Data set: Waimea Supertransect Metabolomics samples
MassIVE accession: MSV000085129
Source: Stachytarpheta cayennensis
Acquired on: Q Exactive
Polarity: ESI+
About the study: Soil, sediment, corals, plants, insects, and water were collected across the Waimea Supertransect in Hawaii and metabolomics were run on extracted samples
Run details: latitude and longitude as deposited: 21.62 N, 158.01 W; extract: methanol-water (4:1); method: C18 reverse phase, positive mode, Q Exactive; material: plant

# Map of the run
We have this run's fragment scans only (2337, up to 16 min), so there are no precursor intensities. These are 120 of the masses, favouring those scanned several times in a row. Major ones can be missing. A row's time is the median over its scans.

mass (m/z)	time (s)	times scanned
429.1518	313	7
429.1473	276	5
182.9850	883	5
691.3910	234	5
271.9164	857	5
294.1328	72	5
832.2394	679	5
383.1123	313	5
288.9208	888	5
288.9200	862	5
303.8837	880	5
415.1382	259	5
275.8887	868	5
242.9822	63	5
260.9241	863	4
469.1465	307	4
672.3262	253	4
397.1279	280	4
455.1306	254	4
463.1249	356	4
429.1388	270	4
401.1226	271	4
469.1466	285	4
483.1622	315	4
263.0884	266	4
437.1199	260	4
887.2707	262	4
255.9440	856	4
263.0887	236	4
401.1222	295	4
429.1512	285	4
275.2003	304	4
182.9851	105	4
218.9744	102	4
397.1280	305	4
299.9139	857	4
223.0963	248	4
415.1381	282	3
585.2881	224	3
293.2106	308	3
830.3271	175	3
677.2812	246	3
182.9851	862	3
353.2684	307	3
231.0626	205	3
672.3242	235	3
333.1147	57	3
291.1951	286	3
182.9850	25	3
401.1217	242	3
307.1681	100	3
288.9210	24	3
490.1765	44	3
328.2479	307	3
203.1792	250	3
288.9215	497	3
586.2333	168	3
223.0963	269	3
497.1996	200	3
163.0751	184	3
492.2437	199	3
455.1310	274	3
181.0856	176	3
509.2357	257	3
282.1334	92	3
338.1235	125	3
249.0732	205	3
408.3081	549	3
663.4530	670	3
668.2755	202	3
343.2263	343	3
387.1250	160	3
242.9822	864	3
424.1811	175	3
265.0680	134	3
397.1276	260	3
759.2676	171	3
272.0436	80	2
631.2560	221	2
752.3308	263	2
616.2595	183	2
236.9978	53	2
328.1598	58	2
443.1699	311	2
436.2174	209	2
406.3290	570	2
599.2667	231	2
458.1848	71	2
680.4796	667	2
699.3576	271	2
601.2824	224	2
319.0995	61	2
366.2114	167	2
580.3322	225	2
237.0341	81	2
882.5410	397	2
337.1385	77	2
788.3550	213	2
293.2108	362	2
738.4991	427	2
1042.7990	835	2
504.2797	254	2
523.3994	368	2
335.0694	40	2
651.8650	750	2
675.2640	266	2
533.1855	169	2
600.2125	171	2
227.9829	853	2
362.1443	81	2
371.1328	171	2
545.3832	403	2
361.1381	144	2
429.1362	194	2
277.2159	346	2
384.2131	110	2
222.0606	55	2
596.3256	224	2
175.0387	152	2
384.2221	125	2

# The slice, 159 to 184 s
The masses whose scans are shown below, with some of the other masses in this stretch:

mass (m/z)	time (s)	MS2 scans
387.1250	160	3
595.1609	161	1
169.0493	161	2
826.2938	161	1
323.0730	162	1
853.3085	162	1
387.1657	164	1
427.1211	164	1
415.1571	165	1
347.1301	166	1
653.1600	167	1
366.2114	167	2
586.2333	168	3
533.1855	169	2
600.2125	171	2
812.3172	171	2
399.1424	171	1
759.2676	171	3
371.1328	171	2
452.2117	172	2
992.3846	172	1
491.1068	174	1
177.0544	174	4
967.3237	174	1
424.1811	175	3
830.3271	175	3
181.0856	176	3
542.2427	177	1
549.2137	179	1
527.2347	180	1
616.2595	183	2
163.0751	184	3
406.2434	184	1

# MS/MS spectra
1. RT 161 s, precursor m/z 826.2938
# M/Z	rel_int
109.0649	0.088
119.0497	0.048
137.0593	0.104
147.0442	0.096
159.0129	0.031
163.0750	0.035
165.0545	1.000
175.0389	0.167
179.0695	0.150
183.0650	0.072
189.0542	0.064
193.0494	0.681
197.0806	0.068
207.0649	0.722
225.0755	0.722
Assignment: C34H52NO22+; most likely C34H48O22 as [M+NH4]+. No structure assigned. Estimated probability 0.90. Class: Prenol lipids.
Peak assignments: m/z 109.0649 C7H9O+; m/z 119.0497 C8H7O+; m/z 137.0593 C8H9O2+; m/z 147.0442 C9H7O2+; m/z 165.0545 C9H9O3+; m/z 175.0389 C10H7O3+; m/z 179.0695 C10H11O3+; m/z 183.0650 C9H11O4+; m/z 189.0542 C11H9O3+; m/z 193.0494 C10H9O4+; m/z 197.0806 C10H13O4+; m/z 207.0649 C11H11O4+; m/z 225.0755 C11H13O5+

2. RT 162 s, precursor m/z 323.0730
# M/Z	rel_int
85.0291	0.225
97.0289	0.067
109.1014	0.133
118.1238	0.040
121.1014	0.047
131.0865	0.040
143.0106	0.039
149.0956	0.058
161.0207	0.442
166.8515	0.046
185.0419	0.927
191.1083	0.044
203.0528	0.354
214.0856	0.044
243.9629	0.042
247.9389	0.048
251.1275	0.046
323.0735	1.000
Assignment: Tentatively Benzoic acid + 1O, O-Hex, O=C(O)c1ccccc1OC1OC(CO)C(O)C(O)C1O or a related isomer (C13H16O8, [M+Na]+). Estimated probability 0.52. Class: Organooxygen compounds.
Peak assignments: m/z 85.0291 C4H5O2+; m/z 97.0289 C5H5O2+; m/z 109.1014 C8H13+; m/z 121.1014 C9H13+; m/z 131.0865 C10H11+; m/z 143.0106 C7H4NaO2+; m/z 149.0956 C10H13O+; m/z 161.0207 C7H6NaO3+; m/z 185.0419 C6H10NaO5+; m/z 203.0528 C6H12NaO6+; m/z 323.0735 C13H16NaO8+ precursor
Possible structures for C13H16O8 [M+Na]+ (probability): Benzoic acid + 1O, O-Hex, O=C(O)c1ccccc1OC1OC(CO)C(O)C(O)C1O 0.13; glucosyl salicylate, O=C(OC1OC(CO)C(O)C(O)C1O)c1ccccc1O 0.06; other 0.81

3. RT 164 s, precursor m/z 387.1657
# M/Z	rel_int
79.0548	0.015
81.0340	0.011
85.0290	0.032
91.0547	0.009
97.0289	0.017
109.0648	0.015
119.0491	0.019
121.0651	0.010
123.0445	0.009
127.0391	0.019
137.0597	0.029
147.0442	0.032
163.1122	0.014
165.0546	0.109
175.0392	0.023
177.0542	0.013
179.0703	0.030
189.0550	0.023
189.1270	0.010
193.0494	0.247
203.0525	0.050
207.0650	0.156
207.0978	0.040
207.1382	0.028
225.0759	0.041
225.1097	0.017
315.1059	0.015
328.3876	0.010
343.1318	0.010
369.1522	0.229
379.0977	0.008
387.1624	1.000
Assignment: Low-mass fragments fit 163.1122 C11H15O+, 127.0391 C6H7O3+, 109.0648 C7H9O+, 97.0289 C5H5O2+. No formula scored well. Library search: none.

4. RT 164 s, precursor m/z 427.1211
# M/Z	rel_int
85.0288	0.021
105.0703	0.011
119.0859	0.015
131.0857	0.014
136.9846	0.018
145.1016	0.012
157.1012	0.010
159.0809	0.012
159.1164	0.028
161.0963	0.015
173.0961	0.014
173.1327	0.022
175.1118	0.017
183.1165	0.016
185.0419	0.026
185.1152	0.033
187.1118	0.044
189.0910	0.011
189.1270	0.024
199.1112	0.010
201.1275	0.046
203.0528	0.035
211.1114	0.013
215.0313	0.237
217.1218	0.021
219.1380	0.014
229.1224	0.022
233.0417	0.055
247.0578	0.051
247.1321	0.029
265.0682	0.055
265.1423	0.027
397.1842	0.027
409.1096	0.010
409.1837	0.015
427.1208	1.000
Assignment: Tentatively Theviridoside, COC(=O)C1=COC(OC2OC(CO)C(O)C(O)C2O)C2C(CO)=CCC12O or a related isomer (C17H24O11, [M+Na]+). Estimated probability 0.63. Class: Prenol lipids.
Peak assignments: m/z 85.0288 C4H5O2+; m/z 105.0703 C8H9+; m/z 119.0859 C9H11+; m/z 131.0857 C10H11+; m/z 136.9846 C4H2NaO4+; m/z 145.1016 C11H13+; m/z 157.1012 C12H13+; m/z 159.0809 C11H11O+; m/z 159.1164 C12H15+; m/z 161.0963 C11H13O+; m/z 173.0961 C12H13O+; m/z 173.1327 C13H17+; m/z 175.1118 C12H15O+; m/z 183.1165 C14H15+; m/z 185.0419 C6H10NaO5+; m/z 185.1152 C8H18NaO3+; m/z 187.1118 C13H15O+; m/z 189.0910 C12H13O2+; m/z 189.1270 C13H17O+; m/z 199.1112 C14H15O+; m/z 201.1275 C14H17O+; m/z 203.0528 C6H12NaO6+; m/z 211.1114 C15H15O+; m/z 215.0313 C10H8NaO4+; m/z 217.1218 C14H17O2+; m/z 219.1380 C14H19O2+; m/z 229.1224 C15H17O2+; m/z 233.0417 C10H10NaO5+; m/z 247.0578 C11H12NaO5+; m/z 247.1321 C15H19O3+; m/z 265.0682 C11H14NaO6+; m/z 409.1096 C17H22NaO10+ loss of H2O; m/z 427.1208 C17H24NaO11+ precursor
Possible structures for C17H24O11 [M+Na]+ (probability): Theviridoside, COC(=O)C1=COC(OC2OC(CO)C(O)C(O)C2O)C2C(CO)=CCC12O 0.46; COC(=O)C1=COC(OC2OC(CO)C(O)C(O)C2O)C2C1(O)CC1OC12C 0.07; hastatoside, COC(=O)C1=COC(OC2OC(CO)C(O)C(O)C2O)C2C(C)CC(=O)C12O 0.05; Feretoside, COC(=O)C1=COC(OC2OC(CO)C(O)C(O)C2O)C2C(CO)=CC(O)C12 0.03; COC(=O)C1=COC(OC2OC(CO)C(O)C(O)C2O)C2C1C(=O)CC2(C)O (in silico) 0.03; other 0.36

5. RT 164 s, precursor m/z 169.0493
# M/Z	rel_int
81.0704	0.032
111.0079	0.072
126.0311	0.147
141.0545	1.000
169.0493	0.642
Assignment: Tentatively 2,6-Dimethoxyquinone, COC1=CC(=O)C=C(OC)C1=O (C8H8O4, [M+H]+). Estimated probability 0.66. Class: Organooxygen compounds.
Peak assignments: m/z 111.0079 C5H3O3+ loss of C3H6O; m/z 126.0311 C6H6O3+•; m/z 141.0545 C7H9O3+ loss of CO; m/z 169.0493 C8H9O4+ precursor
Possible structures for C8H8O4 [M+H]+ (probability): 2,6-Dimethoxyquinone, COC1=CC(=O)C=C(OC)C1=O 0.66; 2,5-Dimethoxy-1,4-benzoquinone, COC1=CC(=O)C(OC)=CC1=O 0.08; 4,5-dimethoxycyclohexa-3,5-diene-1,2-dione, COC1=CC(=O)C(=O)C=C1OC 0.07; 3,5-dimethoxycyclohexa-3,5-diene-1,2-dione, COC1=CC(=O)C(=O)C(OC)=C1 0.03; other 0.16

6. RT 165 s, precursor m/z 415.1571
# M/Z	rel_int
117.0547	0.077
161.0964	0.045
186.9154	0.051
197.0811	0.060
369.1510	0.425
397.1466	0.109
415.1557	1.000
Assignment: Mass differences fit H2O to 397.1466. Low-mass fragments fit 117.0547 C5H9O3+. Formula candidates: C23H27O5S+ 0.38. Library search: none.

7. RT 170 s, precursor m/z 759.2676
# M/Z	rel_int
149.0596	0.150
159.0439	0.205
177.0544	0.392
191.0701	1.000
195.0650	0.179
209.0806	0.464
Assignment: Formula candidates: C32H48NaO19+ 0.47; C27H52O22P+ 0.29; C34H47O19+ 0.20. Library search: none.

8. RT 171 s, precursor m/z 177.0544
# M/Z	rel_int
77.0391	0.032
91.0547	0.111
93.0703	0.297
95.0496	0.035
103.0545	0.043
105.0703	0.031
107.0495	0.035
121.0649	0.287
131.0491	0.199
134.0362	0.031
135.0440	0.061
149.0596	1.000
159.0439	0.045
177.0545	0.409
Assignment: The ion is C10H9O3+. Estimated probability 1.00. Class: Benzofurans.
Peak assignments: m/z 91.0547 C7H7+ loss of C3H2O3; m/z 93.0703 C7H9+ loss of C3O3; m/z 103.0545 C8H7+ loss of C2H2O3; m/z 121.0649 C8H9O+ loss of C2O2; m/z 131.0491 C9H7O+ loss of CH2O2; m/z 135.0440 C8H7O2+ loss of C2H2O; m/z 149.0596 C9H9O2+ loss of CO; m/z 159.0439 C10H7O2+ loss of H2O; m/z 177.0545 C10H9O3+ precursor

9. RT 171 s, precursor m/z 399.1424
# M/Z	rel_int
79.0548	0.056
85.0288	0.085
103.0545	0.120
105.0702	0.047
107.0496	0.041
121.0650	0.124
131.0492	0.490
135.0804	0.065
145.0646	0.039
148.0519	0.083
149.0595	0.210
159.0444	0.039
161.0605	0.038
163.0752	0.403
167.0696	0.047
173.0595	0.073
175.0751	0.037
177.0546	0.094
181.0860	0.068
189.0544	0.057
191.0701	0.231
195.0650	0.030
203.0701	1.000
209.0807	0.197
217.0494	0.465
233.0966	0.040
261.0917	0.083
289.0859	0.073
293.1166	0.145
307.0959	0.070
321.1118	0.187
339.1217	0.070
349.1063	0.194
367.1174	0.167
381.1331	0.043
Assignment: Ion formula probably C22H23O7+. Estimated probability 0.78.
Peak assignments: m/z 79.0548 C6H7+; m/z 85.0288 C4H5O2+; m/z 103.0545 C8H7+; m/z 105.0702 C8H9+; m/z 107.0496 C7H7O+; m/z 121.0650 C8H9O+; m/z 131.0492 C9H7O+; m/z 135.0804 C9H11O+; m/z 149.0595 C9H9O2+; m/z 163.0752 C10H11O2+; m/z 167.0696 C9H11O3+; m/z 173.0595 C11H9O2+; m/z 177.0546 C10H9O3+; m/z 181.0860 C10H13O3+; m/z 189.0544 C11H9O3+; m/z 191.0701 C11H11O3+; m/z 203.0701 C12H11O3+; m/z 209.0807 C11H13O4+; m/z 217.0494 C12H9O4+; m/z 261.0917 C18H13O2+; m/z 289.0859 C19H13O3+; m/z 293.1166 C19H17O3+; m/z 307.0959 C19H15O4+ loss of C3H8O3; m/z 321.1118 C20H17O4+ loss of C2H6O3; m/z 349.1063 C21H17O5+; m/z 367.1174 C21H19O6+ loss of CH4O; m/z 381.1331 C22H21O6+ loss of H2O

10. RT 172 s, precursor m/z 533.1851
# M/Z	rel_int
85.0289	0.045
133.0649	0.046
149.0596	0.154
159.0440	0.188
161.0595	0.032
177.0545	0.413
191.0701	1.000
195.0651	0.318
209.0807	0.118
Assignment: The ion is C23H33O14+. Estimated probability 1.00. Class: Prenol lipids.
Peak assignments: m/z 85.0289 C4H5O2+; m/z 133.0649 C9H9O+; m/z 149.0596 C9H9O2+; m/z 159.0440 C10H7O2+; m/z 177.0545 C10H9O3+; m/z 191.0701 C11H11O3+; m/z 195.0651 C10H11O4+; m/z 209.0807 C11H13O4+
Possible structures (probability): COC(=O)C1=COC(OC2OC(COC3OC(CO)C(O)C(O)C3O)C(O)C(O)C2O)C2C1C=CC2(C)O as [M+H-H2O]+ (in silico) 0.05; COC(=O)C1=COC(OC2OC(CO)C(O)C(O)C2O)C2C1C=CC2(C)OC1OC(CO)C(O)C(O)C1O as [M+H-H2O]+ (in silico) 0.04; COC(=O)C1=COC(OC2OC(COC(C)=O)C(O)C(O)C2O)C2C1C(OC(C)=O)CC2(C)OC(C)=O as [M+H]+ 0.03; other 0.88

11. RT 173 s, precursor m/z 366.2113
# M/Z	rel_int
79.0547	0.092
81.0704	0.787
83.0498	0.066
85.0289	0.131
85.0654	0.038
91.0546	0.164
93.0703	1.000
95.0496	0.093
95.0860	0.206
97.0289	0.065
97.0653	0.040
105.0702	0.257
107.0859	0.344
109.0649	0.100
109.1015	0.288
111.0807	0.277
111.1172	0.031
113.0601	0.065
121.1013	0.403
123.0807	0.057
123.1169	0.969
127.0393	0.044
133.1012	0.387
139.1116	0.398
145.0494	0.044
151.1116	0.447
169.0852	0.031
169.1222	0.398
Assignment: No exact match. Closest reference: [(2S,3R,4S,5S,6R)-3,4,5-trihydroxy-6-(hydroxymethyl)oxan-2-yl] (2E,6E)-8-hydroxy-2,6-dimethylocta-2,6-dienoate, CC(=CCO)CCC=C(C)C(=O)OC1OC(CO)C(O)C(O)C1O ([M+NH4]+ 364.1966), shifted by +2.0157 (+H2). So [M+NH4]+ of C16H28O8. The link is tentative.
Peak assignments: m/z 79.0547 C6H7+; m/z 81.0704 C6H9+; m/z 83.0498 C5H7O+; m/z 85.0289 C4H5O2+; m/z 85.0654 C5H9O+; m/z 91.0546 C7H7+; m/z 93.0703 C7H9+; m/z 95.0496 C6H7O+; m/z 95.0860 C7H11+; m/z 97.0289 C5H5O2+; m/z 97.0653 C6H9O+; m/z 105.0702 C8H9+; m/z 107.0859 C8H11+; m/z 109.1015 C8H13+; m/z 111.0807 C7H11O+; m/z 121.1013 C9H13+; m/z 123.0807 C8H11O+; m/z 123.1169 C9H15+; m/z 127.0393 C6H7O3+; m/z 133.1012 C10H13+; m/z 139.1116 C9H15O+; m/z 145.0494 C6H9O4+; m/z 151.1116 C10H15O+; m/z 169.1222 C10H17O2+

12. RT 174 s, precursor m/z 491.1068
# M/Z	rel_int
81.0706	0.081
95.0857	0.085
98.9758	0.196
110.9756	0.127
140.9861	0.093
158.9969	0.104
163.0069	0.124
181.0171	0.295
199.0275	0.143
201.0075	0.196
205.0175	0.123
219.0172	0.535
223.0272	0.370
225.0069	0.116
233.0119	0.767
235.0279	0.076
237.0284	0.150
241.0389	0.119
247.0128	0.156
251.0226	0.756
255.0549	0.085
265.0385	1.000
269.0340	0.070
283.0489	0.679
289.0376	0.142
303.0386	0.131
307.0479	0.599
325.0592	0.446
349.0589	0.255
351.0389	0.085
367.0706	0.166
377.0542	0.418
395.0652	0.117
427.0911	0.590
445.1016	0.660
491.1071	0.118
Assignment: Reads as metal adduct ion. Estimated probability 0.52.

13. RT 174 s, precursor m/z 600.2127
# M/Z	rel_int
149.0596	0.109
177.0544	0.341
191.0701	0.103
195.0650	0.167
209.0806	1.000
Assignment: The ion is C23H38NO17+. Estimated probability 1.00. Class: Prenol lipids.
Peak assignments: m/z 149.0596 C9H9O2+; m/z 177.0544 C10H9O3+; m/z 191.0701 C11H11O3+; m/z 195.0650 C10H11O4+; m/z 209.0806 C11H13O4+

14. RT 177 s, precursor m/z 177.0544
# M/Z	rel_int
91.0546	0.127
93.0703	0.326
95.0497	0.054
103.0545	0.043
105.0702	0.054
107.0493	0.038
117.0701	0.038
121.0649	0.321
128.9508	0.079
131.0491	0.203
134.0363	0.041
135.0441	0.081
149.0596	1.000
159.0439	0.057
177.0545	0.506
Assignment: The ion is C10H9O3+. Estimated probability 1.00. Class: Benzofurans.
Peak assignments: m/z 91.0546 C7H7+ loss of C3H2O3; m/z 93.0703 C7H9+ loss of C3O3; m/z 95.0497 C6H7O+ loss of C4H2O2; m/z 103.0545 C8H7+ loss of C2H2O3; m/z 105.0702 C8H9+ loss of C2O3; m/z 121.0649 C8H9O+ loss of C2O2; m/z 131.0491 C9H7O+ loss of CH2O2; m/z 135.0441 C8H7O2+ loss of C2H2O; m/z 149.0596 C9H9O2+ loss of CO; m/z 159.0439 C10H7O2+ loss of H2O; m/z 177.0545 C10H9O3+ precursor

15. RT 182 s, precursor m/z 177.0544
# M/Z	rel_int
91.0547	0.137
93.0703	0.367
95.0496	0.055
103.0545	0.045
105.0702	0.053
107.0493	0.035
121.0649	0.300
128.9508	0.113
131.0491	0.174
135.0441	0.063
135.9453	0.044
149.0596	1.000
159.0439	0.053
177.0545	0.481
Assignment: The ion is C10H9O3+. Estimated probability 1.00. Class: Benzofurans.
Peak assignments: m/z 91.0547 C7H7+ loss of C3H2O3; m/z 93.0703 C7H9+ loss of C3O3; m/z 95.0496 C6H7O+ loss of C4H2O2; m/z 103.0545 C8H7+ loss of C2H2O3; m/z 105.0702 C8H9+ loss of C2O3; m/z 121.0649 C8H9O+ loss of C2O2; m/z 131.0491 C9H7O+ loss of CH2O2; m/z 135.0441 C8H7O2+ loss of C2H2O; m/z 149.0596 C9H9O2+ loss of CO; m/z 159.0439 C10H7O2+ loss of H2O; m/z 177.0545 C10H9O3+ precursor

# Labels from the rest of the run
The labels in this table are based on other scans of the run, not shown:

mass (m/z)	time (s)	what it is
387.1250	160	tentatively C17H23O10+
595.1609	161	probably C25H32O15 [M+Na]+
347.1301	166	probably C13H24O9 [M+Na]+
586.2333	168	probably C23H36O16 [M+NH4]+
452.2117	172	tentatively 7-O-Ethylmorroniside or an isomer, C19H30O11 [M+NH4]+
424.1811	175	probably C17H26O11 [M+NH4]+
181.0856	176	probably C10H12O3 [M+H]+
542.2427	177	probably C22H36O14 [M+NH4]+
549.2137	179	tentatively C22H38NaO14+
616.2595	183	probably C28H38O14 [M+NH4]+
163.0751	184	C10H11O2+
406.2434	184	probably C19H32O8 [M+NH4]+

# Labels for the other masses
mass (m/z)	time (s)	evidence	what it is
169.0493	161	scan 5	tentatively 2,6-Dimethoxyquinone, C8H8O4 [M+H]+
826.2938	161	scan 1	probably C34H48O22 [M+NH4]+
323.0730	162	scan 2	tentatively Benzoic acid + 1O, O-Hex or an isomer, C13H16O8 [M+Na]+
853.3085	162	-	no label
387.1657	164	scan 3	no label
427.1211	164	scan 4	tentatively Theviridoside or an isomer, C17H24O11 [M+Na]+
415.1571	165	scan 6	no label
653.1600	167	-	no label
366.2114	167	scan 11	probably C16H28O8 [M+NH4]+
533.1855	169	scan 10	C23H33O14+
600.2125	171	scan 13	C23H38NO17+
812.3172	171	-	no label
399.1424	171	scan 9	tentatively C22H23O7+
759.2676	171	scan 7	no label
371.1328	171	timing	probably [M+H-2H2O]+ of the molecule that gives 424.1811 (C17H26O11)
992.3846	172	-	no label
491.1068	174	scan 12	probably a metal adduct ion
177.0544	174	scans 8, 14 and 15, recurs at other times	C10H9O3+ (perhaps background, or a peak's tail)
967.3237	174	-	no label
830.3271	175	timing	probably [2M+NH4]+ of the molecule that gives 424.1811 (C17H26O11)
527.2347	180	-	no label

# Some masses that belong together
- At 175 s, 3 masses probably come from one molecule, C17H26O11: 424.1811 [M+NH4]+, 371.1328 [M+H-2H2O]+ and 830.3271 [2M+NH4]+.